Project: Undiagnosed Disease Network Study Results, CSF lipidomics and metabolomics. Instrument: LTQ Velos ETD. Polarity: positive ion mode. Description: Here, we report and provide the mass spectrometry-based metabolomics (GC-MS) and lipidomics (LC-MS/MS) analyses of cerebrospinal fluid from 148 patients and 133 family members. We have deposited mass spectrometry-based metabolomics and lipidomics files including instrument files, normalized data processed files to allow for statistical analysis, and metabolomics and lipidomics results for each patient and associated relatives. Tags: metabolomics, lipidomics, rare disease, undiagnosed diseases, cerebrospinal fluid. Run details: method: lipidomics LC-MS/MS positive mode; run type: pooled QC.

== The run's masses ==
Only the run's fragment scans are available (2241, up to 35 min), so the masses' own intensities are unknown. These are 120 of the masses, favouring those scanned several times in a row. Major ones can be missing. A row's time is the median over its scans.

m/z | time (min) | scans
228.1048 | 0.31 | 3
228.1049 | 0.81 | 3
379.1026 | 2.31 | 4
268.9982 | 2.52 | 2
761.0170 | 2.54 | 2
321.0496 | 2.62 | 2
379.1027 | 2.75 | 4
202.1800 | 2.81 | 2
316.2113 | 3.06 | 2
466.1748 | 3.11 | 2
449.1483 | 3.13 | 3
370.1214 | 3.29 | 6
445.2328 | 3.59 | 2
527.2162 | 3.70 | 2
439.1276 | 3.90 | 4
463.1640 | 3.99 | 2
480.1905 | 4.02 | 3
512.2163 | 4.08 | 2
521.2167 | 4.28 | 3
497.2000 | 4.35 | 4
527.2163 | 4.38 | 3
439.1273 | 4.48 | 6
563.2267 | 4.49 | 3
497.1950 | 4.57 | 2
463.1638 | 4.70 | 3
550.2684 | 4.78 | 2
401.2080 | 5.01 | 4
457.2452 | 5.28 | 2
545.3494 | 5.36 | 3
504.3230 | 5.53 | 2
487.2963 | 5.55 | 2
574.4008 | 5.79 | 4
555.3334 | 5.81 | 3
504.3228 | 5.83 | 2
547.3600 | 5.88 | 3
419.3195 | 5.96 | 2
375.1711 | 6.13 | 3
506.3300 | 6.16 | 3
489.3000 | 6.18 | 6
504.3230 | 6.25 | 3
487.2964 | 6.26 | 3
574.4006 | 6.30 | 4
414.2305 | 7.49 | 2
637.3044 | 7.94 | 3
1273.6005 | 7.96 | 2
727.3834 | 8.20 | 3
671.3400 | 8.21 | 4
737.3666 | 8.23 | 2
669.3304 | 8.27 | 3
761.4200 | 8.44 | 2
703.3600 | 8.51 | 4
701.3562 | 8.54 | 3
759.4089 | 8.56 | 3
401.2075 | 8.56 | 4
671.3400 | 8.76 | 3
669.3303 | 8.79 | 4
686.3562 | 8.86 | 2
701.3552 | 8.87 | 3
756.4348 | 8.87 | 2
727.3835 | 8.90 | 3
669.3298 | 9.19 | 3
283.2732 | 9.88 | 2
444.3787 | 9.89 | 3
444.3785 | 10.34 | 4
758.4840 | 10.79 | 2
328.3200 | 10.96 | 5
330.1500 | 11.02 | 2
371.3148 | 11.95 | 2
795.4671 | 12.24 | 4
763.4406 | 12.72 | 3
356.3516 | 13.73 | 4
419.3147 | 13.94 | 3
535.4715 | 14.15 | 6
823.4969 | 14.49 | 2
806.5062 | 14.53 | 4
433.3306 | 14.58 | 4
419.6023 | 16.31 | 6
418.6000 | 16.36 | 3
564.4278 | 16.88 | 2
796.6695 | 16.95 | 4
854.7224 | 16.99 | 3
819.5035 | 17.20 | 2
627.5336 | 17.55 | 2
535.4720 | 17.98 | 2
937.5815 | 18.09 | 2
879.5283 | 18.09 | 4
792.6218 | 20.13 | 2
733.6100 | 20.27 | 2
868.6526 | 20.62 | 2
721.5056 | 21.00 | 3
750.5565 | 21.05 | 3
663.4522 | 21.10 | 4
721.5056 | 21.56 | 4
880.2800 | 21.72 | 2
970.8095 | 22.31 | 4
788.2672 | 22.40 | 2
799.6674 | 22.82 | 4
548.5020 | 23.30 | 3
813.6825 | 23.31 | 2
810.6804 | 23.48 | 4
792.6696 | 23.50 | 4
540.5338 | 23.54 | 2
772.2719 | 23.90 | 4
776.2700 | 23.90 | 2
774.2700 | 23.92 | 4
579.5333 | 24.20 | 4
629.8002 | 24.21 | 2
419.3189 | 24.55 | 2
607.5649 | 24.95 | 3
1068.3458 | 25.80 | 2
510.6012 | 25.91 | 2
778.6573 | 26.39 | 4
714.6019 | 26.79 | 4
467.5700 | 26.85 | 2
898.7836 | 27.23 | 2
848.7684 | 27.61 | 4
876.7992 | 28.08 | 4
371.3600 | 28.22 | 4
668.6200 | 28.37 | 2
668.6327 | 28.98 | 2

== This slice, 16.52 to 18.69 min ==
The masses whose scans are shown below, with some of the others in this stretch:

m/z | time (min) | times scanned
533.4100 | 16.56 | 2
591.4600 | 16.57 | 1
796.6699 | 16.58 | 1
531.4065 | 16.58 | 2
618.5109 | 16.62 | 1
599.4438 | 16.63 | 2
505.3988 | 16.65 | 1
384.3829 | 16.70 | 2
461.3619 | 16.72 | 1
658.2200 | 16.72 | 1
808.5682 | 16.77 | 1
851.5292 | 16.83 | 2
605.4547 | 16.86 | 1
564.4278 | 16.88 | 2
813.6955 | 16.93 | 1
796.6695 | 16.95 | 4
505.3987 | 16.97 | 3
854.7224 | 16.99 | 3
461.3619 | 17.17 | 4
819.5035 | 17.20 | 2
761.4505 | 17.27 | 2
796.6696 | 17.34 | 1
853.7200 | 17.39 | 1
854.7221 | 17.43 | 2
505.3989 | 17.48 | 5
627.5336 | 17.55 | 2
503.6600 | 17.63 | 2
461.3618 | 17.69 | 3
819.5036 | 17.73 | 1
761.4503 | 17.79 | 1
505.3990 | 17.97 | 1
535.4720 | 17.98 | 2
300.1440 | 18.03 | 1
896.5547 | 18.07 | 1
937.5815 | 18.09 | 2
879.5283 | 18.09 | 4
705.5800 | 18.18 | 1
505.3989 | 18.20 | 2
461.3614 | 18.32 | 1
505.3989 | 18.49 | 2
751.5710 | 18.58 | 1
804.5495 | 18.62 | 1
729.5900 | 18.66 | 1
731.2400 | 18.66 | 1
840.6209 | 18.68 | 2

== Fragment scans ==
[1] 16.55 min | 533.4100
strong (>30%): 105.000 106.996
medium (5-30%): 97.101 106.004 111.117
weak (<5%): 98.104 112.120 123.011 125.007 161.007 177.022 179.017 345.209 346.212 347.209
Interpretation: Fragments with one fitting formula: 111.117 C8H15+, 97.101 C7H13+.

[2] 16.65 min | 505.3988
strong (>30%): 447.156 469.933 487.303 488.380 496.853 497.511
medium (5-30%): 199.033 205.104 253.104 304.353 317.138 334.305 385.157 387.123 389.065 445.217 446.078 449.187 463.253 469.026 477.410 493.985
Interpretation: Best ion formula, uncertain: C30H53N2O4+. This scan alone may not settle the call. Some main peaks are unassigned, so the spectrum may be mixed.

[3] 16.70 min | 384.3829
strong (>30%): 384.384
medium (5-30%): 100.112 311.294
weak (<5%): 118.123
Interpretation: [M+H]+ of C24H49NO2; a weak lead is Diethylaminoethyl stearate, CCCCCCCCCCCCCCCCCC(=O)OCCN(CC)CC or something close to it. Estimated probability 0.53. Class: Fatty Acyls.
Fragment ions: 100.112: C6H14N+; 118.123: C6H16NO+; 311.294: C20H39O2+; 384.384: precursor

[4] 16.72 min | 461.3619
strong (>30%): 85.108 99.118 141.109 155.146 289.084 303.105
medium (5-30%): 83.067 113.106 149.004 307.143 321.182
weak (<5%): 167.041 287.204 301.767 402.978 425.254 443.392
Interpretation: Composition C29H49O4+; not identified further. This scan alone may not settle the call. Some main peaks are unassigned, so the spectrum may be mixed.

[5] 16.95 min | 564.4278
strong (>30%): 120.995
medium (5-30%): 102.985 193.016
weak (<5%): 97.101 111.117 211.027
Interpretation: Composition C30H62NO6S+; not identified further. Estimated probability 0.92.
Fragment ions: 102.985: C3H3O2S+; 120.995: C3H5O3S+; 193.016: C6H9O5S+

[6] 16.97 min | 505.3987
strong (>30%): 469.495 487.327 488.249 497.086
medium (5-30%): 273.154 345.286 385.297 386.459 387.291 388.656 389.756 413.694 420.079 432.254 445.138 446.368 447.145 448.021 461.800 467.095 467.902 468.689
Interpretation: Best ion formula, uncertain: C30H53N2O4+. This scan alone may not settle the call. Some main peaks are unassigned, so the spectrum may be mixed.

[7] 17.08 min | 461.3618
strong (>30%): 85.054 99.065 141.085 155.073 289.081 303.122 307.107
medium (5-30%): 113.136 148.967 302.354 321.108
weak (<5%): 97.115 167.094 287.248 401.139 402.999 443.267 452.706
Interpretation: Composition C29H49O4+; not identified further. This scan alone may not settle the call. Some main peaks are unassigned, so the spectrum may be mixed.

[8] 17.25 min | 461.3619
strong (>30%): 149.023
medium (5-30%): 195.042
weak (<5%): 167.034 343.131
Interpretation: Likely formula C29H48O4 ([M+H]+, ion C29H49O4+). Estimated probability 0.91. Class: Benzene and substituted derivatives.
Ranked candidates for C29H48O4 [M+H]+: 1-O-decyl 2-O-undecyl benzene-1,2-dicarboxylate, CCCCCCCCCCCOC(=O)c1ccccc1C(=O)OCCCCCCCCCC 21%; 2-O-heptan-2-yl 1-O-tetradecyl benzene-1,2-dicarboxylate, CCCCCCCCCCCCCCOC(=O)c1ccccc1C(=O)OC(C)CCCCC 6%; 2-henicosoxycarbonylbenzoic acid, CCCCCCCCCCCCCCCCCCCCCOC(=O)c1ccccc1C(=O)O 5%; not listed 68%
Fragment ions: 149.023: C8H5O3+

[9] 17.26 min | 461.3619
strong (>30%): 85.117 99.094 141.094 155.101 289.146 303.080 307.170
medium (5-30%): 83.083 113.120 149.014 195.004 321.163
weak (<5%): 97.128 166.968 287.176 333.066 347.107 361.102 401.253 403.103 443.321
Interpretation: Best ion formula, uncertain: C29H49O4+. This scan alone may not settle the call. Some main peaks are unassigned, so the spectrum may be mixed.

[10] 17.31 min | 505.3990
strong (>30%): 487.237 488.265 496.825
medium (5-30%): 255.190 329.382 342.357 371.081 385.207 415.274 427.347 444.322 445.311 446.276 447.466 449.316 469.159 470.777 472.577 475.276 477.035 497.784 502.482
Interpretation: Best ion formula, uncertain: C30H53N2O4+. This scan alone may not settle the call. Some main peaks are unassigned, so the spectrum may be mixed.

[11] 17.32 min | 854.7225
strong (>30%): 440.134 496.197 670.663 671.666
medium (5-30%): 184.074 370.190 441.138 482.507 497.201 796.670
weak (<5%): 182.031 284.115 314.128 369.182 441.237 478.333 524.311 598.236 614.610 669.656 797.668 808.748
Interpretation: Best ion formula, uncertain: C54H96NO6+. This scan alone may not settle the call.

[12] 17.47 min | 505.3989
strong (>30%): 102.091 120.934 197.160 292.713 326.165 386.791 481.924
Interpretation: Best ion formula, uncertain: C30H53N2O4+. This scan alone may not settle the call.

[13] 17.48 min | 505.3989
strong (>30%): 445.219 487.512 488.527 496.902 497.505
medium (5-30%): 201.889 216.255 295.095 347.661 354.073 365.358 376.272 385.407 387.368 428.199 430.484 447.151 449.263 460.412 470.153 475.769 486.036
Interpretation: Best ion formula, uncertain: C30H53N2O4+. This scan alone may not settle the call. Some main peaks are unassigned, so the spectrum may be mixed.

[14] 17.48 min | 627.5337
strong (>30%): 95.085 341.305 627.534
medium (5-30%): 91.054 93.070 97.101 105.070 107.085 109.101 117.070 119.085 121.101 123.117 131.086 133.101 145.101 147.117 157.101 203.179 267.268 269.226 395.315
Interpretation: Best ion formula, uncertain: C41H71O4+.
Fragment ions: 91.054: C7H7+; 93.070: C7H9+; 95.085: C7H11+; 97.101: C7H13+; 105.070: C8H9+; 107.085: C8H11+; 109.101: C8H13+; 117.070: C9H9+; 119.085: C9H11+; 121.101: C9H13+; 123.117: C9H15+; 131.086: C10H11+; 133.101: C10H13+; 145.101: C11H13+; 147.117: C11H15+; 157.101: C12H13+; 203.179: C15H23+; 267.268: C18H35O+; 269.226: C20H29+; 341.305: C21H41O3+; 395.315: C24H43O4+; 627.534: precursor

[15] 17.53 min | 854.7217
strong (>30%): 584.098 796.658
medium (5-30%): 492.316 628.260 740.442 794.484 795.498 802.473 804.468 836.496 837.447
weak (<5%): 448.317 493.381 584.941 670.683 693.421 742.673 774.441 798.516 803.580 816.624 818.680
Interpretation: Best ion formula, uncertain: C54H96NO6+.

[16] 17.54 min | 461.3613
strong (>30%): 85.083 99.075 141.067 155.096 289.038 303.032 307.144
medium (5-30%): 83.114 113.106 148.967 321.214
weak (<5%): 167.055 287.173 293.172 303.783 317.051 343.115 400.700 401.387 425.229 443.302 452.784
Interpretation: Composition C29H49O4+; not identified further. This scan alone may not settle the call. Some main peaks are unassigned, so the spectrum may be mixed.

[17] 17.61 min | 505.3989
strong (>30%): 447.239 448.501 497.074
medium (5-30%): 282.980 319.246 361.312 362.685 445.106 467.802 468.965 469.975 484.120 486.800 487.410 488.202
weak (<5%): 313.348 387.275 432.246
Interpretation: Best ion formula, uncertain: C30H53N2O4+. This scan alone may not settle the call.

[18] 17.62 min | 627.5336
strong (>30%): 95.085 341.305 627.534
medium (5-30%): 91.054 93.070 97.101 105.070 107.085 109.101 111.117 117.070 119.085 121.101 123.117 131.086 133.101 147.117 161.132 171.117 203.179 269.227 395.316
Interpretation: Best ion formula, uncertain: C41H71O4+.
Fragment ions: 91.054: C7H7+; 93.070: C7H9+; 95.085: C7H11+; 97.101: C7H13+; 105.070: C8H9+; 107.085: C8H11+; 109.101: C8H13+; 111.117: C8H15+; 117.070: C9H9+; 119.085: C9H11+; 121.101: C9H13+; 123.117: C9H15+; 131.086: C10H11+; 133.101: C10H13+; 147.117: C11H15+; 161.132: C12H17+; 171.117: C13H15+; 203.179: C15H23+; 269.227: C20H29+; 341.305: C21H41O3+; 395.316: C24H43O4+; 627.534: precursor

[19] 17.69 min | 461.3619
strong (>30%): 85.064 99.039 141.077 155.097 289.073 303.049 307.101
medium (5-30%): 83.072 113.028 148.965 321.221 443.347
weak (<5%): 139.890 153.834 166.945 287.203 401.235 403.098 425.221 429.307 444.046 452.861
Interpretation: Composition C29H49O4+; not identified further. This scan alone may not settle the call. Some main peaks are unassigned, so the spectrum may be mixed.

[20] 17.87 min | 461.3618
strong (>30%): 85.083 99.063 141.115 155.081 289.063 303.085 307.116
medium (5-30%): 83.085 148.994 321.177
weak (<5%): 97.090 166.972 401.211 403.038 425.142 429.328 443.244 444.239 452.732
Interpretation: Best ion formula, uncertain: C29H49O4+. This scan alone may not settle the call. Some main peaks are unassigned, so the spectrum may be mixed.

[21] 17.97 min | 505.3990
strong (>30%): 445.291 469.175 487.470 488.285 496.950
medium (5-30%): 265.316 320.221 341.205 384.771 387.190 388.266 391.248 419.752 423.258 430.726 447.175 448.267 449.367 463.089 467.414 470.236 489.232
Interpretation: Best ion formula, uncertain: C30H53N2O4+. This scan alone may not settle the call. Some main peaks are unassigned, so the spectrum may be mixed.

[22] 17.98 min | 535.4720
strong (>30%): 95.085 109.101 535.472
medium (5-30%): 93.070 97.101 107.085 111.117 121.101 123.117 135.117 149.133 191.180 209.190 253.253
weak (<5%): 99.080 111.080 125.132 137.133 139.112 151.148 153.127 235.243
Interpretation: Best ion formula, uncertain: C34H63O4+.
Fragment ions: 93.070: C7H9+; 95.085: C7H11+; 97.101: C7H13+; 99.080: C6H11O+; 107.085: C8H11+; 109.101: C8H13+; 111.080: C7H11O+; 111.117: C8H15+; 121.101: C9H13+; 123.117: C9H15+; 125.132: C9H17+; 135.117: C10H15+; 137.133: C10H17+; 139.112: C9H15O+; 149.133: C11H17+; 151.148: C11H19+; 153.127: C10H17O+; 191.180: C14H23+; 209.190: C14H25O+; 235.243: C17H31+; 253.253: C17H33O+; 535.472: precursor

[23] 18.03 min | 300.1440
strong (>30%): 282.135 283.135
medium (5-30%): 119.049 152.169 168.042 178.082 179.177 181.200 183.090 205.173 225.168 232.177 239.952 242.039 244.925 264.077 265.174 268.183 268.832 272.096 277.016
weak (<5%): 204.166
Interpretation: Neutral losses: H2O to 282.135. Fragments with one fitting formula: 119.049 C8H7O+.

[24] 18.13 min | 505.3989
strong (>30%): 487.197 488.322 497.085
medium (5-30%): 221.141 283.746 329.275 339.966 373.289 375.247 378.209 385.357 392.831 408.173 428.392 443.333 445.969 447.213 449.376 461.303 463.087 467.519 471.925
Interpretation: Best ion formula, uncertain: C30H53N2O4+. This scan alone may not settle the call. Some main peaks are unassigned, so the spectrum may be mixed.

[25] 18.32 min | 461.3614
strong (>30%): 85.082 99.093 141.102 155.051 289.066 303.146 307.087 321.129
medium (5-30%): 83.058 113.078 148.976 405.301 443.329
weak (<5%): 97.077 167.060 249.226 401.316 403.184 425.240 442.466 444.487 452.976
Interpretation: Composition C29H49O4+; not identified further. This scan alone may not settle the call. Some main peaks are unassigned, so the spectrum may be mixed.

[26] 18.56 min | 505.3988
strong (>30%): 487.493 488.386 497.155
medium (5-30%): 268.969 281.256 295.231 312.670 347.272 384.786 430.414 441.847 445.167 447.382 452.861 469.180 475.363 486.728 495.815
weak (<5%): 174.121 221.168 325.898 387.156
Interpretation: Best ion formula, uncertain: C30H53N2O4+. This scan alone may not settle the call.

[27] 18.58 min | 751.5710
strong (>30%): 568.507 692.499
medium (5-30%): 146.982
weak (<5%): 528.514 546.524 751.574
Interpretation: Lipid SM 36:2;O2 (C41H81N2O6P, [M+Na]+); chains and positions are not fixed. Estimated probability 1.00.
Fragment ions: 146.982: C2H5NaO4P+; 568.507: C36H67NNaO2+; 692.499: C38H72NNaO6P+; 751.574: precursor

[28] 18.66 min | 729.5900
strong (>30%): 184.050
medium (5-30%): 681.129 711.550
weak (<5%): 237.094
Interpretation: Appears at about the same time as scan 27, and the two masses fit one molecule, C41H81N2O6P, as [M+Na]+ there and [M+H]+ here. That would make the ion C41H82N2O6P+.

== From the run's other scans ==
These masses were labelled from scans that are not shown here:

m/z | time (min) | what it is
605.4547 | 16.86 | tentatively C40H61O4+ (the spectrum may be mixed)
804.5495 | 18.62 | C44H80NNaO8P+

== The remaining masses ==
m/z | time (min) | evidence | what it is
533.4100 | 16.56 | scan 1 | not assigned
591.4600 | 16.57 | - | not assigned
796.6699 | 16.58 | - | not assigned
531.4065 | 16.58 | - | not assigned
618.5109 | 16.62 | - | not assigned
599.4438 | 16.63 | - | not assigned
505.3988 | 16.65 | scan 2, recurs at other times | tentatively C30H53N2O4+ (the spectrum may be mixed) (perhaps background, or a peak's tail)
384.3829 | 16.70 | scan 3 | tentatively Diethylaminoethyl stearate or an isomer, C24H49NO2 [M+H]+, usually a lab contaminant
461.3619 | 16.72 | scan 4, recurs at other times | probably C29H49O4+ (the spectrum may be mixed) (perhaps background, or a peak's tail)
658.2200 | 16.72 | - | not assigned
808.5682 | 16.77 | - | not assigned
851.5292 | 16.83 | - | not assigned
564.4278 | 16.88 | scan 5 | C30H62NO6S+
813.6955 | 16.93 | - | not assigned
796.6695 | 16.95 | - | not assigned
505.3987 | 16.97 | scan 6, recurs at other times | tentatively C30H53N2O4+ (the spectrum may be mixed) (perhaps background, or a peak's tail)
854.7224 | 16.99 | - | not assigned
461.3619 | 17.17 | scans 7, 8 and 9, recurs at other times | probably C29H48O4 [M+H]+ (perhaps background, or a peak's tail)
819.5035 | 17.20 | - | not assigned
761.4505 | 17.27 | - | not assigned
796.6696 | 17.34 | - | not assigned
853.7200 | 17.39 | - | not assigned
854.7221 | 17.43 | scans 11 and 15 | tentatively C54H96NO6+
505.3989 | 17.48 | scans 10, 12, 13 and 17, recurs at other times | tentatively C30H53N2O4+ (the spectrum may be mixed) (perhaps background, or a peak's tail)
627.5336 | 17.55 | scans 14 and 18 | tentatively C41H71O4+
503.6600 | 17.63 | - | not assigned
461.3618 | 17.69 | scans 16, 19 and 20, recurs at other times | probably C29H49O4+ (the spectrum may be mixed) (perhaps background, or a peak's tail)
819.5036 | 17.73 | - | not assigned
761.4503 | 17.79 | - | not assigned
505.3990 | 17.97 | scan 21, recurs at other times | tentatively C30H53N2O4+ (the spectrum may be mixed) (perhaps background, or a peak's tail)
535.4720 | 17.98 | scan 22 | tentatively C34H63O4+
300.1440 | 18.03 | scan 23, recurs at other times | not assigned (perhaps background, or a peak's tail)
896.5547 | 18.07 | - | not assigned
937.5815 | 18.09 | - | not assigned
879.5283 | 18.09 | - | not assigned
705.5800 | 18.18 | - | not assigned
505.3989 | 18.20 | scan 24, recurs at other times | tentatively C30H53N2O4+ (the spectrum may be mixed) (perhaps background, or a peak's tail)
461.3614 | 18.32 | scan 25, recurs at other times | probably C29H49O4+ (the spectrum may be mixed) (perhaps background, or a peak's tail)
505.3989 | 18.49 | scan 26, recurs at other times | tentatively C30H53N2O4+ (perhaps background, or a peak's tail)
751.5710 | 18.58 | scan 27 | SM 36:2;O2, C41H81N2O6P [M+Na]+
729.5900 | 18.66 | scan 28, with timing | probably [M+H]+ of the molecule that gives 751.5710 (SM 36:2;O2)
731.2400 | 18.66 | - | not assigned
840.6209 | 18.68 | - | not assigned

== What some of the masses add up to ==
- At 18.58 min, 2 masses probably come from one molecule, SM 36:2;O2 (C41H81N2O6P): 751.5710 [M+Na]+ and 729.5900 [M+H]+.